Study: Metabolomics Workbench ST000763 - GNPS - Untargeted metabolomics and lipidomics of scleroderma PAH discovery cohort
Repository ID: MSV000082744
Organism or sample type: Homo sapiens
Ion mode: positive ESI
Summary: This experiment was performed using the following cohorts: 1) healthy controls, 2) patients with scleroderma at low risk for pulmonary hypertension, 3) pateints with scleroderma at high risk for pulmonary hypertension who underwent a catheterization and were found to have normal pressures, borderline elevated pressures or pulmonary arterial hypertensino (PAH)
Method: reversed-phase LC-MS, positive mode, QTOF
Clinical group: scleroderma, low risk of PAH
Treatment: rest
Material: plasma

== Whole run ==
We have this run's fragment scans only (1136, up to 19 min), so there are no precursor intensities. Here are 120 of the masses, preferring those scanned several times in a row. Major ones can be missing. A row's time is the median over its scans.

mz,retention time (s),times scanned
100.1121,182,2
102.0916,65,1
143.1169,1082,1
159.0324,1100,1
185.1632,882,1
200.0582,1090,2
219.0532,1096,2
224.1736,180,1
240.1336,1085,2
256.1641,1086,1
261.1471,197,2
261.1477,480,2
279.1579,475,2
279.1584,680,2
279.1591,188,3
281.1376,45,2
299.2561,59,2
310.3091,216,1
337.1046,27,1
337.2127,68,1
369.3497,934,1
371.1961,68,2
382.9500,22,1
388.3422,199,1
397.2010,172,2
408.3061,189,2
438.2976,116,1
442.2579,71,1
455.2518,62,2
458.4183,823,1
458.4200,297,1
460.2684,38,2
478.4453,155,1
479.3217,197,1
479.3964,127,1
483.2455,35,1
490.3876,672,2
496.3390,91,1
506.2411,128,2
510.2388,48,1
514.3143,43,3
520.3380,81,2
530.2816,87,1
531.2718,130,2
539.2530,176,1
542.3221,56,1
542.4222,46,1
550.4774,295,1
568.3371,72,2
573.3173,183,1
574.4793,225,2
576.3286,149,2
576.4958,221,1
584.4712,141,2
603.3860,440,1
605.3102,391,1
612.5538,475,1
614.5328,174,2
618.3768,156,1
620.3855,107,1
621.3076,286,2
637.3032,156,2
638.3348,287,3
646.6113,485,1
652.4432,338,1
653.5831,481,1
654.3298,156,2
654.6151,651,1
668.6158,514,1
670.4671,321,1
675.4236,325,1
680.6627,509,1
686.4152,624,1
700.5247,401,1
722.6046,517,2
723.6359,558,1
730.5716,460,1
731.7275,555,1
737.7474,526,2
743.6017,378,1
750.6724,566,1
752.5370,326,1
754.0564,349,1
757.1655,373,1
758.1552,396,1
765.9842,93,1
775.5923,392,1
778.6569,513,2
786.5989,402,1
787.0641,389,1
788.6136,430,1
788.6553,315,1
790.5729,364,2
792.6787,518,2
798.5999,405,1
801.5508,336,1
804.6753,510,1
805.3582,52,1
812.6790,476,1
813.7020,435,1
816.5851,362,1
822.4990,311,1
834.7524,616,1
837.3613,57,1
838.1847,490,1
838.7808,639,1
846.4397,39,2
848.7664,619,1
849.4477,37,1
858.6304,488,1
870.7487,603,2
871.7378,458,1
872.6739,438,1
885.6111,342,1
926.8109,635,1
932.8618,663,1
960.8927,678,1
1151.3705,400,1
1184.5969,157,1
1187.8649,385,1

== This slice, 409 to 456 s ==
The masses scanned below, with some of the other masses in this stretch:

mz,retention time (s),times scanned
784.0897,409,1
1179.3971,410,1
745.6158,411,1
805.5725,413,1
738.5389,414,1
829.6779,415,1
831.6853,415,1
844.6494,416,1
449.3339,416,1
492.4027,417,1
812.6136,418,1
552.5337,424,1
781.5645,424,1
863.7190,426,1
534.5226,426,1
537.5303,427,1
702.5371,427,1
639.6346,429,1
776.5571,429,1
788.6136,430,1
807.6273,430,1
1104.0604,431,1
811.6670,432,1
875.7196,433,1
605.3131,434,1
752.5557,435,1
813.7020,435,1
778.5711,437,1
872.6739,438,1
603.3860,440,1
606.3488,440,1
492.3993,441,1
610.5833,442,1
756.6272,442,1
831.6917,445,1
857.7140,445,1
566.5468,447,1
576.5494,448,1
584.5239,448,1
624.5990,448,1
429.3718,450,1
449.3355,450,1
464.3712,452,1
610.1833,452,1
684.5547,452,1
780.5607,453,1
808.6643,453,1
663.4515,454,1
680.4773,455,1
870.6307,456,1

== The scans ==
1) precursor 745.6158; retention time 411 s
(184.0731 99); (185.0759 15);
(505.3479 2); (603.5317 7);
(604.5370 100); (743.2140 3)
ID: Lipid: SM 37:1;O2 (C42H85N2O6P, [M+H]+).
Peak assignments: 184.0731: C5H15NO4P+

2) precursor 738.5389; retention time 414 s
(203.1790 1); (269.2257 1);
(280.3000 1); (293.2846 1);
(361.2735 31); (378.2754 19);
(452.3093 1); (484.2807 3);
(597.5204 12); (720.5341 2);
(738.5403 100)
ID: Likely formula C42H76NO7P ([M+H]+, ion C42H77NO7P+). (p = 0.99). Likely class: Glycerophospholipids.
Peak assignments: 280.3000: C19H38N+ | 293.2846: C20H37O+ | 361.2735: C23H37O3+ | 378.2754: C19H41NO4P+ | 484.2807: C25H43NO6P+ | 720.5341: C42H75NO6P+ (loss of H2O) | 738.5403: C42H77NO7P+ precursor

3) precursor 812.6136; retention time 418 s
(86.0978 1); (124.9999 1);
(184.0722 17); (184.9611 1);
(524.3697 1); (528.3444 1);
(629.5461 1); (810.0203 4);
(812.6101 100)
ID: [M+H]+ of PC 38:3, C46H86NO8P (rule-based lipid annotation).
Peak assignments: 124.9999: C2H6O4P+ | 184.0722: C5H15NO4P+ | 524.3697: C26H55NO7P+ | 812.6101: C46H87NO8P+ precursor

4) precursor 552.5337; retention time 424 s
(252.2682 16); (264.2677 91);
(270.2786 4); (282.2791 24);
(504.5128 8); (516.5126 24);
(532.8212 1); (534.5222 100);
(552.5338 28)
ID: Cer 18:1;O2/17:0, C35H69NO3, [M+H]+; ceramide by its class-specific fragments.
Peak assignments: 252.2682: C17H34N+ | 264.2677: C18H34N+ | 282.2791: C18H36NO+ | 504.5128: C34H66NO+ (loss of CH4O2) | 516.5126: C35H66NO+ (loss of 2 H2O) | 534.5222: C35H68NO2+ (loss of H2O) | 552.5338: C35H70NO3+ precursor

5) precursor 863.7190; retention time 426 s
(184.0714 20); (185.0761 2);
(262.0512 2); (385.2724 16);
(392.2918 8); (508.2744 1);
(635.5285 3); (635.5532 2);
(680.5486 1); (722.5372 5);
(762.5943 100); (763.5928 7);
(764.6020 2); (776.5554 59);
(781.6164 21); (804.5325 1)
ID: Tentative composition C48H100N2O8P+.

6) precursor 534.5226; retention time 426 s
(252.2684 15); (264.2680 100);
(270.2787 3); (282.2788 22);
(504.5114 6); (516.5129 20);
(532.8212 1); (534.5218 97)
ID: Comes out with scan 4, and the two masses fit one molecule, C35H69NO3, as [M+H]+ there and [M+H-H2O]+ here. The ion is then C35H68NO2+.
Peak assignments: 252.2684: C17H34N+ | 264.2680: C18H34N+ | 282.2788: C18H36NO+ | 504.5114: C34H66NO+ (loss of CH2O) | 516.5129: C35H66NO+ (loss of H2O) | 534.5218: C35H68NO2+ precursor

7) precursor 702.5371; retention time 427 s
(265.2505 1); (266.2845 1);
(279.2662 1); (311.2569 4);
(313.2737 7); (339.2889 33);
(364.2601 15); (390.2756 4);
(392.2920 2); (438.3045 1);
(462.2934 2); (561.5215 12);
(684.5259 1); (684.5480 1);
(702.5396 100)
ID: Likely formula C39H76NO7P ([M+H]+, ion C39H77NO7P+). (p = 1.00). Likely class: Glycerophospholipids.
Peak assignments: 311.2569: C19H35O3+ | 313.2737: C19H37O3+ | 339.2889: C21H39O3+ | 364.2601: C18H39NO4P+ | 390.2756: C20H41NO4P+ | 392.2920: C20H43NO4P+ | 561.5215: C37H69O3+ | 702.5396: C39H77NO7P+ precursor

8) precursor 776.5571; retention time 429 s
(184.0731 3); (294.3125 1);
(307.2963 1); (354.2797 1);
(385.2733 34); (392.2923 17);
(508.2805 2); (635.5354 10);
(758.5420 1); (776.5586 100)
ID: Composition C45H79NO7P+; not identified further. (p = 1.00). Likely class: Glycerophospholipids.
Peak assignments: 184.0731: C5H15NO4P+ | 392.2923: C20H43NO4P+ | 508.2805: C27H43NO6P+ | 776.5586: C45H79NO7P+ precursor

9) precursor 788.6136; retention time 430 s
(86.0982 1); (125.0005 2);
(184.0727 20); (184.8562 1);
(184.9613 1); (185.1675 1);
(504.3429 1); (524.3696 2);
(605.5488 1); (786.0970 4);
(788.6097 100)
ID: [M+H]+ of PC 36:1, C44H86NO8P (rule-based lipid annotation).
Peak assignments: 125.0005: C2H6O4P+ | 184.0727: C5H15NO4P+ | 524.3696: C26H55NO7P+ | 788.6097: C44H87NO8P+ precursor

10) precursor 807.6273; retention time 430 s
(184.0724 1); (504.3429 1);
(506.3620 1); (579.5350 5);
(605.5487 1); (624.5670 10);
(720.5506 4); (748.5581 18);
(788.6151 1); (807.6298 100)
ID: [M+Na]+ of SM 40:2;O2, C45H89N2O6P. (p = 0.95).
Peak assignments: 748.5581: C42H80NNaO6P+ (loss of C3H9N) | 807.6298: C45H89N2NaO6P+ precursor

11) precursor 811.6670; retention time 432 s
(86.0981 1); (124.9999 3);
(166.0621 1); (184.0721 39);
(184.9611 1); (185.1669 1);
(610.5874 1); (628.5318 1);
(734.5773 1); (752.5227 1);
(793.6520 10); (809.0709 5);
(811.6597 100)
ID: Fragments are those of a sphingomyelin. Mass fits SM 42:3;O2, C47H91N2O6P, as [M+H]+. Only the total of carbons and double bonds is known.
Peak assignments: 124.9999: C2H6O4P+ | 811.6597: C47H92N2O6P+ precursor

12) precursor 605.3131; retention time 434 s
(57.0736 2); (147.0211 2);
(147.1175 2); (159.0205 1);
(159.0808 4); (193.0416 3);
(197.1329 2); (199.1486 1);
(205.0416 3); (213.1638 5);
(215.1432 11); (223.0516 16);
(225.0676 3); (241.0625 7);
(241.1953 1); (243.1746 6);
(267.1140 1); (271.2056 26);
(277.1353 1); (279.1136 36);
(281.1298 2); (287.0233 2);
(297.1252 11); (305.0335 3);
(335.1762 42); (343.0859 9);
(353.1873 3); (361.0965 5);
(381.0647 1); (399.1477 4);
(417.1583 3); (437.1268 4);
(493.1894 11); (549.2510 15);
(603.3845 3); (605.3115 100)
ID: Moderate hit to Bis (2,4-di-tert-butylphenyl) pentaerythritol diphosphite, CC(C)(C)c1ccc(OP2OCC3(CO2)COP(Oc2ccc(C(C)(C)C)cc2C(C)(C)C)OC3)c(C(C)(C)C)c1; C33H50O6P2 as [M+H]+. The formula is firmer than the structure.
Peak assignments: 159.0808: C11H11O+ | 213.1638: C16H21+ | 215.1432: C15H19O+ | 223.0516: C11H12O3P+ | 243.1746: C17H23O+ | 271.2056: C19H27O+ | 605.3115: C33H51O6P2+ precursor

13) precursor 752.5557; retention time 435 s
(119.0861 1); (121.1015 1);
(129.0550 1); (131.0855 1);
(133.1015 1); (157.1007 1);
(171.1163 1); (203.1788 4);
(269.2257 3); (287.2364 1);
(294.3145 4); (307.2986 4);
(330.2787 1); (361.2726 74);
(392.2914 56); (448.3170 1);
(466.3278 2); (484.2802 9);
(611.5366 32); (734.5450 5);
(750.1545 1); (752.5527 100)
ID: Tentative: PE O-38:5 (C43H78NO7P, [M+H]+).
Peak assignments: 119.0861: C9H11+ | 121.1015: C9H13+ | 129.0550: C6H9O3+ | 133.1015: C10H13+ | 157.1007: C12H13+ | 171.1163: C13H15+ | 203.1788: C15H23+ | 269.2257: C20H29+ | 287.2364: C20H31O+ | 294.3145: C20H40N+ | 307.2986: C21H39O+ | 361.2726: C23H37O3+ | 392.2914: C20H43NO4P+ | 448.3170: C23H47NO5P+ | 466.3278: C23H49NO6P+ | 734.5450: C43H77NO6P+ (loss of H2O) | 752.5527: C43H79NO7P+ precursor

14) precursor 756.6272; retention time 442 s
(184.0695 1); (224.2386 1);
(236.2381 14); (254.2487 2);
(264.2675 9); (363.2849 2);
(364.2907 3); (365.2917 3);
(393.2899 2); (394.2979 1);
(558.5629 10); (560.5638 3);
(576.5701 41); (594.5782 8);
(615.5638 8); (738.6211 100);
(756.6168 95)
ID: Likely formula C44H85NO8 ([M+H]+, ion C44H86NO8+). (p = 0.99).
Peak assignments: 236.2381: C16H30N+ | 264.2675: C18H34N+ | 558.5629: C38H72NO+ | 576.5701: C38H74NO2+ | 738.6211: C44H84NO7+ (loss of H2O)

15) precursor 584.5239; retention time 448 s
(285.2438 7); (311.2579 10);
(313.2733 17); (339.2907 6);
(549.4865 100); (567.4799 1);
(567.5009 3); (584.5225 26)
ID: Likely formula C35H66O5 ([M+NH4]+, ion C35H70NO5+). (p = 1.00).
Peak assignments: 285.2438: C17H33O3+ | 311.2579: C19H35O3+ | 313.2733: C19H37O3+ | 339.2907: C21H39O3+ | 549.4865: C35H65O4+ (loss of H2O + NH3) | 584.5225: C35H70NO5+ precursor

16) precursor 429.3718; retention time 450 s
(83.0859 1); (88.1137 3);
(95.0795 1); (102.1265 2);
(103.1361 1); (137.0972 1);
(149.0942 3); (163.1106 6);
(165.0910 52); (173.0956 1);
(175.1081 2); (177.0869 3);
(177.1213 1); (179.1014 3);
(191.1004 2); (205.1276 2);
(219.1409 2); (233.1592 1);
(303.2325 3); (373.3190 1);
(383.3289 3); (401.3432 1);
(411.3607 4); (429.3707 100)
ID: Composition C29H49O2+; not identified further. (p = 0.97).
Peak assignments: 165.0910: C10H13O2+ | 303.2325: C20H31O2+ | 383.3289: C27H43O+ (loss of C2H6O) | 411.3607: C29H47O+ (loss of H2O) | 429.3707: C29H49O2+ precursor

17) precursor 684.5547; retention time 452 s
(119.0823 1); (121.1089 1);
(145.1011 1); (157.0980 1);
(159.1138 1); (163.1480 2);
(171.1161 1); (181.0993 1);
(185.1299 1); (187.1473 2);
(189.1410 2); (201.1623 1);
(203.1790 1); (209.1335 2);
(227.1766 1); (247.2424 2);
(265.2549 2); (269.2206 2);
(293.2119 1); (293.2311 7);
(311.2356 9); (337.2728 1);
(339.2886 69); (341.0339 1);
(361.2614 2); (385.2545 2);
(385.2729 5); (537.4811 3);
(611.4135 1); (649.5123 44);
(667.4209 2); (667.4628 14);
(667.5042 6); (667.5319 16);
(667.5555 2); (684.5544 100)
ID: Likely formula C43H70O5 ([M+NH4]+, ion C43H74NO5+). (p = 0.95). Likely class: Glycerolipids.
Peak assignments: 293.2311: C15H33O5+ | 311.2356: C22H31O+ | 339.2886: C21H39O3+ | 385.2729: C25H37O3+ | 667.5319: C43H71O5+ (loss of NH3) | 684.5544: C43H74NO5+ precursor

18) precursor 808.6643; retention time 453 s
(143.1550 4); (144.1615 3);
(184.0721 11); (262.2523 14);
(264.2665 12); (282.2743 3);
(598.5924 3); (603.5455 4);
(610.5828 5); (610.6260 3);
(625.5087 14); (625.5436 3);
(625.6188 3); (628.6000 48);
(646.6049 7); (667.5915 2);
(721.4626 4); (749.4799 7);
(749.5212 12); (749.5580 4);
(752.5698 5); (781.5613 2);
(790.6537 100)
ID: Likely formula C48H89NO8 ([M+H]+, ion C48H90NO8+). (p = 0.95). Likely class: Sphingolipids.
Peak assignments: 262.2523: C18H32N+ | 790.6537: C48H88NO7+ (loss of H2O)

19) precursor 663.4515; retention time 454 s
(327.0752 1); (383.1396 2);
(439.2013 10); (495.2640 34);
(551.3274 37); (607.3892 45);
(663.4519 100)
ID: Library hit: Tris(2,4-di-tert-butylphenyl)phosphate; C42H63O4P; [M+H]+; c1(OP(=O)(Oc2ccc(C(C)(C)C)cc2C(C)(C)C)Oc2ccc(C(C)(C)C)cc2C(C)(C)C)ccc(C(C)(C)C)cc1C(C)(C)C.
Peak assignments: 383.1396: C22H24O4P+ | 439.2013: C26H32O4P+ | 495.2640: C30H40O4P+ | 551.3274: C34H48O4P+ | 607.3892: C38H56O4P+ (loss of C4H8) | 663.4519: C42H64O4P+ precursor

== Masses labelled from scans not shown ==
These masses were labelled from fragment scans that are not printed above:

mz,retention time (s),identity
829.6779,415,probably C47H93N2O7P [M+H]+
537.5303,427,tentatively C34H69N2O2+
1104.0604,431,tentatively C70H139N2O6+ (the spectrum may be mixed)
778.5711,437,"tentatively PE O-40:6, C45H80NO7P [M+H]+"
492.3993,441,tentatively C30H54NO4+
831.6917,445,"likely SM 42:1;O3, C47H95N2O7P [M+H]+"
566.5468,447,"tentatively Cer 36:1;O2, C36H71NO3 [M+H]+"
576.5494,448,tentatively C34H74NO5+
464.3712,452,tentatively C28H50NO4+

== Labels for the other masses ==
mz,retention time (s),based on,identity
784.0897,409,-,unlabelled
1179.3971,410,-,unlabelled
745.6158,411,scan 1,"SM 37:1;O2, C42H85N2O6P [M+H]+"
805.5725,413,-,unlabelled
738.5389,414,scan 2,probably C42H76NO7P [M+H]+
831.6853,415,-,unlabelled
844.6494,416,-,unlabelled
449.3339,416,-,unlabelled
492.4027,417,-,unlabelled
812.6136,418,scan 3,"PC 38:3, C46H86NO8P [M+H]+"
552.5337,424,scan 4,"Cer 18:1;O2/17:0, C35H69NO3 [M+H]+"
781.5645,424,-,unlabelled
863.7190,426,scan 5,tentatively C48H100N2O8P+
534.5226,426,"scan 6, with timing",probably [M+H-H2O]+ of the molecule that gives 552.5337 (Cer 18:1;O2/17:0)
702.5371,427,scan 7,probably C39H76NO7P [M+H]+
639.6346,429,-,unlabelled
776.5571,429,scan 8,C45H79NO7P+
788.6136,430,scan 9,"PC 36:1, C44H86NO8P [M+H]+"
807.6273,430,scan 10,"SM 40:2;O2, C45H89N2O6P [M+Na]+"
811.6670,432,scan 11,"SM 42:3;O2, C47H91N2O6P [M+H]+"
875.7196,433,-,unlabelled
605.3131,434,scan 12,"tentatively Bis (2,4-di-tert-butylphenyl) pentaerythritol diphosphite or an isomer, C33H50O6P2 [M+H]+, usually a lab contaminant"
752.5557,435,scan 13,"tentatively PE O-38:5 or an isomer, C43H78NO7P [M+H]+"
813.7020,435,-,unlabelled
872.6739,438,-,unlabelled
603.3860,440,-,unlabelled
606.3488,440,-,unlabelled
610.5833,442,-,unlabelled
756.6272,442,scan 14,probably C44H85NO8 [M+H]+
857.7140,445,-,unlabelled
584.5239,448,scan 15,probably C35H66O5 [M+NH4]+
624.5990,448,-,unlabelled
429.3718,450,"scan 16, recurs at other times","C29H49O2+ (perhaps background, or a peak's tail)"
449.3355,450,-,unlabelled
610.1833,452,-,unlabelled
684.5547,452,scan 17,probably C43H70O5 [M+NH4]+
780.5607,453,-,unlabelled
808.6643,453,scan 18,probably C48H89NO8 [M+H]+
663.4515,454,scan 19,"putatively Tris(2,4-di-tert-butylphenyl)phosphate, C42H63O4P [M+H]+, usually a lab contaminant"
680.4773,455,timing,"probably [M+NH4]+ of the molecule that gives 663.4515 (putatively Tris(2,4-di-tert-butylphenyl)phosphate), usually a lab contaminant"
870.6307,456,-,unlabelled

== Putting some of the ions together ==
- At 424 s, 2 masses probably come from one molecule, Cer 18:1;O2/17:0 (C35H69NO3): 552.5337 [M+H]+ and 534.5226 [M+H-H2O]+.
- At 454 s, 2 masses probably come from one molecule, putatively Tris(2,4-di-tert-butylphenyl)phosphate (C42H63O4P), usually a lab contaminant: 663.4515 [M+H]+ and 680.4773 [M+NH4]+.